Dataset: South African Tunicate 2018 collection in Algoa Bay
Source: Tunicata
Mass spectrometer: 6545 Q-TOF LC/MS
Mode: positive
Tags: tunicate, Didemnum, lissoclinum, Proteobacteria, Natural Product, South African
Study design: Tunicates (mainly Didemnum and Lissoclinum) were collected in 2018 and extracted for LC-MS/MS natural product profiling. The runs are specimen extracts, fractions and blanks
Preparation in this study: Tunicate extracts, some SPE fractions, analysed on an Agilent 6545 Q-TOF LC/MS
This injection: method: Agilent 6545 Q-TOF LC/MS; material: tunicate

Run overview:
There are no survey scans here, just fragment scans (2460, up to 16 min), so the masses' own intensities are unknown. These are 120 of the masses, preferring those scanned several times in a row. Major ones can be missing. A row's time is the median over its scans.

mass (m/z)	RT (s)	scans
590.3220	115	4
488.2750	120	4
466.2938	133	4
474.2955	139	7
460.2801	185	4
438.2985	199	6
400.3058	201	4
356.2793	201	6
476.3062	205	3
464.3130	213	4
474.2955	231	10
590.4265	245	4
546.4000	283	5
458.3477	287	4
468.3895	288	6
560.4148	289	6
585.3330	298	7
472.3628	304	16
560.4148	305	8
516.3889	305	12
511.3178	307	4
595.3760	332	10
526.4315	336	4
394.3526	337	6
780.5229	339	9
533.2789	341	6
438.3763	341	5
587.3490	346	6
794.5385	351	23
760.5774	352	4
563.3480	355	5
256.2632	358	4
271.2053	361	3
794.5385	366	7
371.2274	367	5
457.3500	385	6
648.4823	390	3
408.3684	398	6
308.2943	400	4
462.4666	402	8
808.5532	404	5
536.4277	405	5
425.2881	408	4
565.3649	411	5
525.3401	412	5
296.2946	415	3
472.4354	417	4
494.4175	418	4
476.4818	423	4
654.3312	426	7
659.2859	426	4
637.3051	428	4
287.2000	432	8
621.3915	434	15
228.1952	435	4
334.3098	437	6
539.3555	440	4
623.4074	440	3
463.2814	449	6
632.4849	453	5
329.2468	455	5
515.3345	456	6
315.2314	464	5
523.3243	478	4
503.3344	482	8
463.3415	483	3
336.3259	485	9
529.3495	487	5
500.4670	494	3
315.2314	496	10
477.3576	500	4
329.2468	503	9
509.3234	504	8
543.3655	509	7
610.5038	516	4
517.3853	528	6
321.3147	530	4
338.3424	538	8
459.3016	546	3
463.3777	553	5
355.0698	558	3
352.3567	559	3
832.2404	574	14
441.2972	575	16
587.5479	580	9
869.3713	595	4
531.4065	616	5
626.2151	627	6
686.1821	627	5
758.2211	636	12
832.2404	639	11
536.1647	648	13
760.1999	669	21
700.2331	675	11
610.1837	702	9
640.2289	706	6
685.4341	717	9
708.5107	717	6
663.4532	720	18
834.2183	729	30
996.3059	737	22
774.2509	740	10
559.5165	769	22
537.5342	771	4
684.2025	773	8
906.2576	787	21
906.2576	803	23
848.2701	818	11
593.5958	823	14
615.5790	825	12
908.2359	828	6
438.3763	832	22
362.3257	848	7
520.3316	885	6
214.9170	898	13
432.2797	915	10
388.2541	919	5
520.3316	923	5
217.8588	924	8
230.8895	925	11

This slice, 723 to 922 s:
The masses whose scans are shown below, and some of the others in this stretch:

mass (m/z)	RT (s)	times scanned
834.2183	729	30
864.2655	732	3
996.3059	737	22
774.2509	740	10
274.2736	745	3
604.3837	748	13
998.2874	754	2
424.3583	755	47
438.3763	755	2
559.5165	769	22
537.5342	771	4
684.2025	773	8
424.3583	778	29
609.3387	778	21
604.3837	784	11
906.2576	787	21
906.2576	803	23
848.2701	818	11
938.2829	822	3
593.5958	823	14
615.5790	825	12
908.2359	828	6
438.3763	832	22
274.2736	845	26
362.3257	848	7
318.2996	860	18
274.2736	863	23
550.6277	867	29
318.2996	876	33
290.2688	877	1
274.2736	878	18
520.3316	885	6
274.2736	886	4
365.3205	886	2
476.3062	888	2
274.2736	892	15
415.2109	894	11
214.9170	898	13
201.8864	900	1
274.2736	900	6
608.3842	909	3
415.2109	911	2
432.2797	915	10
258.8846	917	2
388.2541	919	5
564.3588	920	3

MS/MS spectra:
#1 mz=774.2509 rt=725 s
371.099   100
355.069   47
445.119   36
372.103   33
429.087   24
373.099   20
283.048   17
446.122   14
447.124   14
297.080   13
Likely siloxane background ion. A better scan would help confirm this. (p = 0.93)

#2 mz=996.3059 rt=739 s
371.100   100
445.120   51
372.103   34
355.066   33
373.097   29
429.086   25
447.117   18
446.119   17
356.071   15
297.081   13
Likely siloxane background ion. A better scan would help confirm this. (p = 0.93)

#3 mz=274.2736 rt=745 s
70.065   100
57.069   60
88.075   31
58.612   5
Composition C16H36NO2+; not identified further. (p = 0.99). Likely class: Organonitrogen compounds.
Assigned peaks: m/z 88.075 C4H10NO+; m/z 70.065 C4H8N+; m/z 57.069 C4H9+
Candidates, with the chance of each: 17% Lauryldiethanolamine, CCCCCCCCCCCCN(CCO)CCO as [M+H]+; 5% 2-[2-ethyldecyl(2-hydroxyethyl)amino]ethanol, CCCCCCCCC(CC)CN(CCO)CCO as [M+H]+; 4% Palmitic acid, CCCCCCCCCCCCCCCC(=O)O as [M+NH4]+; 74% something else

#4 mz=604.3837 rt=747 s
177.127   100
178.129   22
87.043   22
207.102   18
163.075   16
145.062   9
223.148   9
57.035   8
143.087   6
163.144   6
[M+NH4]+ of C34H50O8, probably Cc1cc(CCC(=O)OCCOCCOCCOC(=O)CCc2cc(C)c(O)c(C(C)(C)C)c2)cc(C(C)(C)C)c1O. (p = 0.81).
Assigned peaks: m/z 223.148 C17H19+; m/z 207.102 C12H15O3+; m/z 177.127 C12H17O+ from *Cc1cc(C)c(O)c(C(C)(C)C)c1; m/z 163.075 C10H11O2+; m/z 87.043 C4H7O2+
Candidates for C34H50O8 [M+NH4]+, with the chance of each: 81% Cc1cc(CCC(=O)OCCOCCOCCOC(=O)CCc2cc(C)c(O)c(C(C)(C)C)c2)cc(C(C)(C)C)c1O; 19% something else

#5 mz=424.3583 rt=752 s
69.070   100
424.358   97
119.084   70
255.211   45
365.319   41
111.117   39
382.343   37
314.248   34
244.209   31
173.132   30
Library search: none. No confident formula. Low-mass fragments fit 173.132 C13H17+, 111.117 C8H15+, 69.070 C5H9+.

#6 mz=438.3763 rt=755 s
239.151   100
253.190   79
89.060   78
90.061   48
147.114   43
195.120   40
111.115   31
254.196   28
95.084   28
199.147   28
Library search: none. No confident formula. Low-mass fragments fit 89.060 C4H9O2+.

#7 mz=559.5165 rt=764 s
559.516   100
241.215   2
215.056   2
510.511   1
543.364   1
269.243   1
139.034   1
Best ion formula, uncertain: C34H68N2NaO2+. This ion alone may not settle the call.

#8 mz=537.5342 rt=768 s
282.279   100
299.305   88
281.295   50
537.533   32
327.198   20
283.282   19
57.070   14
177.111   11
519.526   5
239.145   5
[M+H]+ of C34H68N2O2; a weak lead is N-[2-(hexadecanoylamino)ethyl]hexadecanamide, CCCCCCCCCCCCCCCC(=O)NCCNC(=O)CCCCCCCCCCCCCCC or something close to it. (p = 0.65).
Assigned peaks: m/z 537.533 C34H69N2O2+ precursor; m/z 519.526 C34H67N2O+ (H2O lost); m/z 299.305 C18H39N2O+; m/z 282.279 C18H36NO+; m/z 281.295 C18H37N2+; m/z 57.070 C4H9+

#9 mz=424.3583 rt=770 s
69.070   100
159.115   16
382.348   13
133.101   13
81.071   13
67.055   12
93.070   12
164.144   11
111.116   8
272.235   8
Ion C29H46NO+; neutral C29H45NO, RDBE 8; structure open.
Assigned peaks: m/z 382.348 C27H44N+ (C2H2O lost); m/z 164.144 C11H18N+; m/z 133.101 C10H13+; m/z 111.116 C8H15+; m/z 93.070 C7H9+; m/z 69.070 C5H9+; m/z 67.055 C5H7+

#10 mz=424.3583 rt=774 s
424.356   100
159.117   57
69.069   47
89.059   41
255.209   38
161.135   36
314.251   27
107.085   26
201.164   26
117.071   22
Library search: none. No confident formula. Low-mass fragments fit 159.117 C12H15+, 117.071 C9H9+, 107.085 C8H11+, 89.059 C4H9O2+, 69.069 C5H9+.

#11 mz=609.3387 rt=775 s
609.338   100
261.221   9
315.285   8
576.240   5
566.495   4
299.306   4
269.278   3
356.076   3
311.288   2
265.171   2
Best ion formula, uncertain: C34H50NaO8+. A better scan would help confirm this.

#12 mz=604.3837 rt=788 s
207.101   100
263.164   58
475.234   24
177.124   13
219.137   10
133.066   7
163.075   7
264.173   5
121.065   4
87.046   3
[M+NH4]+ of C34H50O8: Cc1cc(CCC(=O)OCCOCCOCCOC(=O)CCc2cc(C)c(O)c(C(C)(C)C)c2)cc(C(C)(C)C)c1O, or an isomer much like it. (p = 0.94).
Assigned peaks: m/z 475.234 C26H35O8+; m/z 263.164 C16H23O3+; m/z 219.137 C14H19O2+; m/z 207.101 C12H15O3+; m/z 163.075 C10H11O2+
Candidates for C34H50O8 [M+NH4]+, with the chance of each: 39% Cc1cc(CCC(=O)OCCOCCOCCOC(=O)CCc2cc(C)c(O)c(C(C)(C)C)c2)cc(C(C)(C)C)c1O; 5% Cc1cc(O)c(C(C)(C)C)cc1CCC(=O)OCCOCCOCCOC(=O)CCc1cc(C(C)(C)C)c(O)cc1C; 56% something else

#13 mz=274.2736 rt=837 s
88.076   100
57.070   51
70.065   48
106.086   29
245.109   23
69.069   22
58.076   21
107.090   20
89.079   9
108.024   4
Composition C16H36NO2+; not identified further. (p = 1.00).
Assigned peaks: m/z 106.086 C4H12NO2+; m/z 88.076 C4H10NO+; m/z 70.065 C4H8N+; m/z 69.069 C5H9+; m/z 57.070 C4H9+

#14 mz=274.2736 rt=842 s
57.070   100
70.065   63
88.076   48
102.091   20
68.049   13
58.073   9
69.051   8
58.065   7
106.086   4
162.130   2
Composition C16H36NO2+; not identified further. (p = 0.99).
Assigned peaks: m/z 102.091 C5H12NO+; m/z 88.076 C4H10NO+; m/z 70.065 C4H8N+; m/z 68.049 C4H6N+; m/z 58.065 C3H8N+; m/z 57.070 C4H9+
Candidates, with the chance of each: 16% Lauryldiethanolamine, CCCCCCCCCCCCN(CCO)CCO as [M+H]+; 5% 2-[2-ethyldecyl(2-hydroxyethyl)amino]ethanol, CCCCCCCCC(CC)CN(CCO)CCO as [M+H]+; 4% Palmitic acid, CCCCCCCCCCCCCCCC(=O)O as [M+NH4]+; 75% something else

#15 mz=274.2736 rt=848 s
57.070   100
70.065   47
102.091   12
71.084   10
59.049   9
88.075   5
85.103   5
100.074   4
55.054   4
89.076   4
Composition C16H36NO2+; not identified further. (p = 0.99).
Assigned peaks: m/z 102.091 C5H12NO+; m/z 88.075 C4H10NO+; m/z 70.065 C4H8N+; m/z 59.049 C3H7O+; m/z 57.070 C4H9+
Candidates, with the chance of each: 16% Lauryldiethanolamine, CCCCCCCCCCCCN(CCO)CCO as [M+H]+; 5% 2-[2-ethyldecyl(2-hydroxyethyl)amino]ethanol, CCCCCCCCC(CC)CN(CCO)CCO as [M+H]+; 4% Palmitic acid, CCCCCCCCCCCCCCCC(=O)O as [M+NH4]+; 75% something else

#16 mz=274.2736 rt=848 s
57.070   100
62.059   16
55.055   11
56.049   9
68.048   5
Composition C16H36NO2+; not identified further. (p = 1.00).
Assigned peaks: m/z 57.070 C4H9+; m/z 56.049 C3H6N+; m/z 55.055 C4H7+

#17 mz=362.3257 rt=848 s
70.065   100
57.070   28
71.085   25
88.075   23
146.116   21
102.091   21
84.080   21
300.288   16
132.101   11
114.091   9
Composition C20H44NO4+; not identified further. (p = 1.00).
Assigned peaks: m/z 132.101 C6H14NO2+; m/z 114.091 C6H12NO+; m/z 102.091 C5H12NO+; m/z 88.075 C4H10NO+; m/z 84.080 C5H10N+; m/z 71.085 C5H11+; m/z 70.065 C4H8N+; m/z 57.070 C4H9+
Candidates, with the chance of each: 22% CCCCCCCCCCCCN(CCOCCO)CCOCCO as [M+H]+; 7% CCCCCCCCCCCC[N+](CCO)(CCO)CCOCCO as [M]+ (in silico); 71% something else

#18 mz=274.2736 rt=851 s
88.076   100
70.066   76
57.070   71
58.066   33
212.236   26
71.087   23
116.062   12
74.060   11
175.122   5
Composition C16H36NO2+; not identified further. (p = 0.99).
Assigned peaks: m/z 212.236 C14H30N+ (C2H6O2 lost); m/z 88.076 C4H10NO+; m/z 74.060 C3H8NO+; m/z 70.066 C4H8N+; m/z 58.066 C3H8N+; m/z 57.070 C4H9+
Candidates, with the chance of each: 16% Lauryldiethanolamine, CCCCCCCCCCCCN(CCO)CCO as [M+H]+; 5% 2-[2-ethyldecyl(2-hydroxyethyl)amino]ethanol, CCCCCCCCC(CC)CN(CCO)CCO as [M+H]+; 4% Palmitic acid, CCCCCCCCCCCCCCCC(=O)O as [M+NH4]+; 75% something else

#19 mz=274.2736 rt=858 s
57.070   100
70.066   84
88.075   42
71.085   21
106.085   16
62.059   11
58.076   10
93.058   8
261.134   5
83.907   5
Composition C16H36NO2+; not identified further. (p = 0.99).
Assigned peaks: m/z 88.075 C4H10NO+; m/z 71.085 C5H11+; m/z 70.066 C4H8N+; m/z 57.070 C4H9+
Candidates, with the chance of each: 16% Lauryldiethanolamine, CCCCCCCCCCCCN(CCO)CCO as [M+H]+; 5% 2-[2-ethyldecyl(2-hydroxyethyl)amino]ethanol, CCCCCCCCC(CC)CN(CCO)CCO as [M+H]+; 4% Palmitic acid, CCCCCCCCCCCCCCCC(=O)O as [M+NH4]+; 75% something else

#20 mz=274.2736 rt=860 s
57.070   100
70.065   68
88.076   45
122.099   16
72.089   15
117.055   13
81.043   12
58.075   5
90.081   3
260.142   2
Composition C16H36NO2+; not identified further. (p = 0.99).
Assigned peaks: m/z 88.076 C4H10NO+; m/z 70.065 C4H8N+; m/z 57.070 C4H9+
Candidates, with the chance of each: 16% Lauryldiethanolamine, CCCCCCCCCCCCN(CCO)CCO as [M+H]+; 5% 2-[2-ethyldecyl(2-hydroxyethyl)amino]ethanol, CCCCCCCCC(CC)CN(CCO)CCO as [M+H]+; 4% Palmitic acid, CCCCCCCCCCCCCCCC(=O)O as [M+NH4]+; 75% something else

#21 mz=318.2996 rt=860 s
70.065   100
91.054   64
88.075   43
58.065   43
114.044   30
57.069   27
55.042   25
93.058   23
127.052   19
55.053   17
Composition C18H40NO3+; not identified further. (p = 0.90).
Assigned peaks: m/z 91.054 C7H7+; m/z 57.069 C4H9+

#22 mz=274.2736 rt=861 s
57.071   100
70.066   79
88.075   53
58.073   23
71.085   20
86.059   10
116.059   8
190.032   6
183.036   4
Composition C16H36NO2+; not identified further. (p = 0.99).
Assigned peaks: m/z 88.075 C4H10NO+; m/z 86.059 C4H8NO+; m/z 71.085 C5H11+; m/z 70.066 C4H8N+; m/z 57.071 C4H9+
Candidates, with the chance of each: 16% Lauryldiethanolamine, CCCCCCCCCCCCN(CCO)CCO as [M+H]+; 5% 2-[2-ethyldecyl(2-hydroxyethyl)amino]ethanol, CCCCCCCCC(CC)CN(CCO)CCO as [M+H]+; 4% Palmitic acid, CCCCCCCCCCCCCCCC(=O)O as [M+NH4]+; 75% something else

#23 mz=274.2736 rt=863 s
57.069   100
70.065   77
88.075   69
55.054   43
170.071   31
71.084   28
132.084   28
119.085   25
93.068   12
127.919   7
Composition C16H36NO2+; not identified further. (p = 0.99).
Assigned peaks: m/z 88.075 C4H10NO+; m/z 70.065 C4H8N+; m/z 57.069 C4H9+; m/z 55.054 C4H7+
Candidates, with the chance of each: 16% Lauryldiethanolamine, CCCCCCCCCCCCN(CCO)CCO as [M+H]+; 5% 2-[2-ethyldecyl(2-hydroxyethyl)amino]ethanol, CCCCCCCCC(CC)CN(CCO)CCO as [M+H]+; 4% Palmitic acid, CCCCCCCCCCCCCCCC(=O)O as [M+NH4]+; 75% something else

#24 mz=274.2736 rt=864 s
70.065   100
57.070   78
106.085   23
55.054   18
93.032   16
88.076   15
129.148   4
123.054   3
Composition C16H36NO2+; not identified further. (p = 0.99).
Assigned peaks: m/z 106.085 C4H12NO2+; m/z 88.076 C4H10NO+; m/z 70.065 C4H8N+; m/z 57.070 C4H9+; m/z 55.054 C4H7+
Candidates, with the chance of each: 16% Lauryldiethanolamine, CCCCCCCCCCCCN(CCO)CCO as [M+H]+; 5% 2-[2-ethyldecyl(2-hydroxyethyl)amino]ethanol, CCCCCCCCC(CC)CN(CCO)CCO as [M+H]+; 4% Palmitic acid, CCCCCCCCCCCCCCCC(=O)O as [M+NH4]+; 75% something else

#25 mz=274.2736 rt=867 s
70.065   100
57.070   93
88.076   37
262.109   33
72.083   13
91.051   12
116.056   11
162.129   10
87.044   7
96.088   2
Composition C16H36NO2+; not identified further. (p = 0.99).
Assigned peaks: m/z 88.076 C4H10NO+; m/z 87.044 C4H7O2+; m/z 70.065 C4H8N+; m/z 57.070 C4H9+
Candidates, with the chance of each: 16% Lauryldiethanolamine, CCCCCCCCCCCCN(CCO)CCO as [M+H]+; 5% 2-[2-ethyldecyl(2-hydroxyethyl)amino]ethanol, CCCCCCCCC(CC)CN(CCO)CCO as [M+H]+; 4% Palmitic acid, CCCCCCCCCCCCCCCC(=O)O as [M+NH4]+; 75% something else

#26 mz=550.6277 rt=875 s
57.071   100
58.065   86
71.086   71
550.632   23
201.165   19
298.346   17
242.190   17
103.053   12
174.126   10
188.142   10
Composition C38H80N+; not identified further. (p = 0.97).
Assigned peaks: m/z 550.632 C38H80N+ precursor; m/z 298.346 C20H44N+; m/z 71.086 C5H11+; m/z 58.065 C3H8N+; m/z 57.071 C4H9+

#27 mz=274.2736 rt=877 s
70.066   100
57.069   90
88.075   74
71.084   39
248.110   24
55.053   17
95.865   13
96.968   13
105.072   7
Composition C16H36NO2+; not identified further. (p = 0.99).
Assigned peaks: m/z 88.075 C4H10NO+; m/z 70.066 C4H8N+; m/z 57.069 C4H9+; m/z 55.053 C4H7+
Candidates, with the chance of each: 16% Lauryldiethanolamine, CCCCCCCCCCCCN(CCO)CCO as [M+H]+; 5% 2-[2-ethyldecyl(2-hydroxyethyl)amino]ethanol, CCCCCCCCC(CC)CN(CCO)CCO as [M+H]+; 4% Palmitic acid, CCCCCCCCCCCCCCCC(=O)O as [M+NH4]+; 75% something else

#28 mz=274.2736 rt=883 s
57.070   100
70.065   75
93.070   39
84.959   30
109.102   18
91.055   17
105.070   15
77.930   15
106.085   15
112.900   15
Ion C16H36NO2+, likely [M+H]+ of C16H35NO2; structure open. (p = 0.94).
Assigned peaks: m/z 109.102 C8H13+; m/z 93.070 C7H9+; m/z 70.065 C4H8N+; m/z 57.070 C4H9+
Candidates, with the chance of each: 43% Lauryldiethanolamine, CCCCCCCCCCCCN(CCO)CCO as [M+H]+; 7% Ethyl myristate, CCCCCCCCCCCCCC(=O)OCC as [M+NH4]+; 50% something else

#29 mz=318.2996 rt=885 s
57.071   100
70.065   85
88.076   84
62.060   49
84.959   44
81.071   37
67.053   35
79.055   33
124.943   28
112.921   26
Composition C18H40NO3+; not identified further. (p = 0.94).
Assigned peaks: m/z 88.076 C4H10NO+; m/z 70.065 C4H8N+; m/z 67.053 C5H7+; m/z 62.060 C2H8NO+; m/z 57.071 C4H9+

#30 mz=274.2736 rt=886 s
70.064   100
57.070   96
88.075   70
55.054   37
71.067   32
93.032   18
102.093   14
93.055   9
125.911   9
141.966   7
Composition C16H36NO2+; not identified further. (p = 0.99).
Assigned peaks: m/z 88.075 C4H10NO+; m/z 70.064 C4H8N+; m/z 57.070 C4H9+; m/z 55.054 C4H7+
Candidates, with the chance of each: 16% Lauryldiethanolamine, CCCCCCCCCCCCN(CCO)CCO as [M+H]+; 5% 2-[2-ethyldecyl(2-hydroxyethyl)amino]ethanol, CCCCCCCCC(CC)CN(CCO)CCO as [M+H]+; 4% Palmitic acid, CCCCCCCCCCCCCCCC(=O)O as [M+NH4]+; 75% something else

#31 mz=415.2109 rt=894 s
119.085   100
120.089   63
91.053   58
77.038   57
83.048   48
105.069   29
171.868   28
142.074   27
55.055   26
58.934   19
Composition C24H31O6+; not identified further. (p = 0.96).
Assigned peaks: m/z 119.085 C9H11+; m/z 91.053 C7H7+; m/z 77.038 C6H5+; m/z 55.055 C4H7+

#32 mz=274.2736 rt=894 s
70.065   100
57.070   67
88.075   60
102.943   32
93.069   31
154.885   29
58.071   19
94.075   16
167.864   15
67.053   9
Composition C16H36NO2+; not identified further. (p = 1.00).
Assigned peaks: m/z 93.069 C7H9+; m/z 57.070 C4H9+

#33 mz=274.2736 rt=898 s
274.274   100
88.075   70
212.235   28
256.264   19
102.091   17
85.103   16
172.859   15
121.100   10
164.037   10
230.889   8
Ion C16H36NO2+, likely [M+H]+ of C16H35NO2; structure open. (p = 0.93).
Assigned peaks: m/z 274.274 C16H36NO2+ precursor; m/z 256.264 C16H34NO+ (H2O lost); m/z 121.100 C9H13+; m/z 102.091 C5H12NO+; m/z 88.075 C4H10NO+
Candidates, with the chance of each: 43% Lauryldiethanolamine, CCCCCCCCCCCCN(CCO)CCO as [M+H]+; 10% Palmitic acid, CCCCCCCCCCCCCCCC(=O)O as [M+NH4]+; 47% something else

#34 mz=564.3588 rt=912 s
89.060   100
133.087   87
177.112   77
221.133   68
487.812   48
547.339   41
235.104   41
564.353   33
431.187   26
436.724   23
Composition C24H54NO13+; not identified further. (p = 0.99).
Assigned peaks: m/z 564.353 C24H54NO13+ precursor; m/z 221.133 C17H17+; m/z 177.112 C8H17O4+; m/z 133.087 C6H13O3+; m/z 89.060 C4H9O2+

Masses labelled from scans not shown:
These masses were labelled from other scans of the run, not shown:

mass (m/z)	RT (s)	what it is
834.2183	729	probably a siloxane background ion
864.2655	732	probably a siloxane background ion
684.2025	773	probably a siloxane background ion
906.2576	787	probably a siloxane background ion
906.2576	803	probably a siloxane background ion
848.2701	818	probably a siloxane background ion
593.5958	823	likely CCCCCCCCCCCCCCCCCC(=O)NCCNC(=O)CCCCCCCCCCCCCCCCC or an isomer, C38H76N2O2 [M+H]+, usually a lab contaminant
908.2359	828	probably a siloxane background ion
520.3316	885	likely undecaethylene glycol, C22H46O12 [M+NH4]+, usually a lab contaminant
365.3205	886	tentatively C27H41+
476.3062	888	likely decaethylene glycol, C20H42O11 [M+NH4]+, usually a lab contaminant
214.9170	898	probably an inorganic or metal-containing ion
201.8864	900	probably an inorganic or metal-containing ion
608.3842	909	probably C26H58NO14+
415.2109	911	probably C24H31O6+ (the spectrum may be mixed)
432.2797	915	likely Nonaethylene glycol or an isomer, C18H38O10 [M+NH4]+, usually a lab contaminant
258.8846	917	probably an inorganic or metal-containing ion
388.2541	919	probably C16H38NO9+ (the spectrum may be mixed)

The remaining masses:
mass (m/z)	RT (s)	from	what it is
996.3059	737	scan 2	probably a siloxane background ion
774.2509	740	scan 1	probably a siloxane background ion
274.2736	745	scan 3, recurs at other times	C16H36NO2+ (perhaps background, or a peak's tail)
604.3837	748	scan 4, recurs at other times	likely Cc1cc(CCC(=O)OCCOCCOCCOC(=O)CCc2cc(C)c(O)c(C(C)(C)C)c2)cc(C(C)(C)C)c1O, C34H50O8 [M+NH4]+, usually a lab contaminant (perhaps background, or a peak's tail)
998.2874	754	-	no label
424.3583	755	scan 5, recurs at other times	no label (perhaps background, or a peak's tail)
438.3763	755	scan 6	no label
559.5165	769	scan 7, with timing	probably [M+Na]+ of the molecule that gives 537.5342 (tentatively N-[2-(hexadecanoylamino)ethyl]hexadecanamide or an isomer), usually a lab contaminant
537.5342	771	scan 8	tentatively N-[2-(hexadecanoylamino)ethyl]hexadecanamide or an isomer, C34H68N2O2 [M+H]+, usually a lab contaminant
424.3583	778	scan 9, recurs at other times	C29H46NO+ (perhaps background, or a peak's tail)
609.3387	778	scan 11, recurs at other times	tentatively C34H50NaO8+ (perhaps background, or a peak's tail)
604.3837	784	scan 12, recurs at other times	Cc1cc(CCC(=O)OCCOCCOCCOC(=O)CCc2cc(C)c(O)c(C(C)(C)C)c2)cc(C(C)(C)C)c1O or an isomer, C34H50O8 [M+NH4]+, usually a lab contaminant (perhaps background, or a peak's tail)
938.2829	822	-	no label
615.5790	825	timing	probably [M+Na]+ of the molecule that gives 593.5958 (C38H76N2O2), usually a lab contaminant
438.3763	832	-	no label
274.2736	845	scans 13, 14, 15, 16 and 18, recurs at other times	C16H36NO2+ (perhaps background, or a peak's tail)
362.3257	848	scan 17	C20H44NO4+
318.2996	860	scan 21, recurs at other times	C18H40NO3+ (perhaps background, or a peak's tail)
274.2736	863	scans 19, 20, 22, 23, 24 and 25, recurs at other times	C16H36NO2+ (perhaps background, or a peak's tail)
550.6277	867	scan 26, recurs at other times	C38H80N+ (perhaps background, or a peak's tail)
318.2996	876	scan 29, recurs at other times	C18H40NO3+ (perhaps background, or a peak's tail)
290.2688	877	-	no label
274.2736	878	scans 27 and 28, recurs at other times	probably C16H35NO2 [M+H]+ (perhaps background, or a peak's tail)
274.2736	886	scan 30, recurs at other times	C16H36NO2+ (perhaps background, or a peak's tail)
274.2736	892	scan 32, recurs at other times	C16H36NO2+ (perhaps background, or a peak's tail)
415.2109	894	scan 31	C24H31O6+
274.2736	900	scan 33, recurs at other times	probably C16H35NO2 [M+H]+ (perhaps background, or a peak's tail)
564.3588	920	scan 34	C24H54NO13+

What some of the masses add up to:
- At 771 s, 2 masses probably come from one molecule, tentatively N-[2-(hexadecanoylamino)ethyl]hexadecanamide or an isomer (C34H68N2O2), usually a lab contaminant: 537.5342 [M+H]+ and 559.5165 [M+Na]+.
- At 823 s, 2 masses probably come from one molecule, likely CCCCCCCCCCCCCCCCCC(=O)NCCNC(=O)CCCCCCCCCCCCCCCCC or an isomer (C38H76N2O2), usually a lab contaminant: 593.5958 [M+H]+ and 615.5790 [M+Na]+.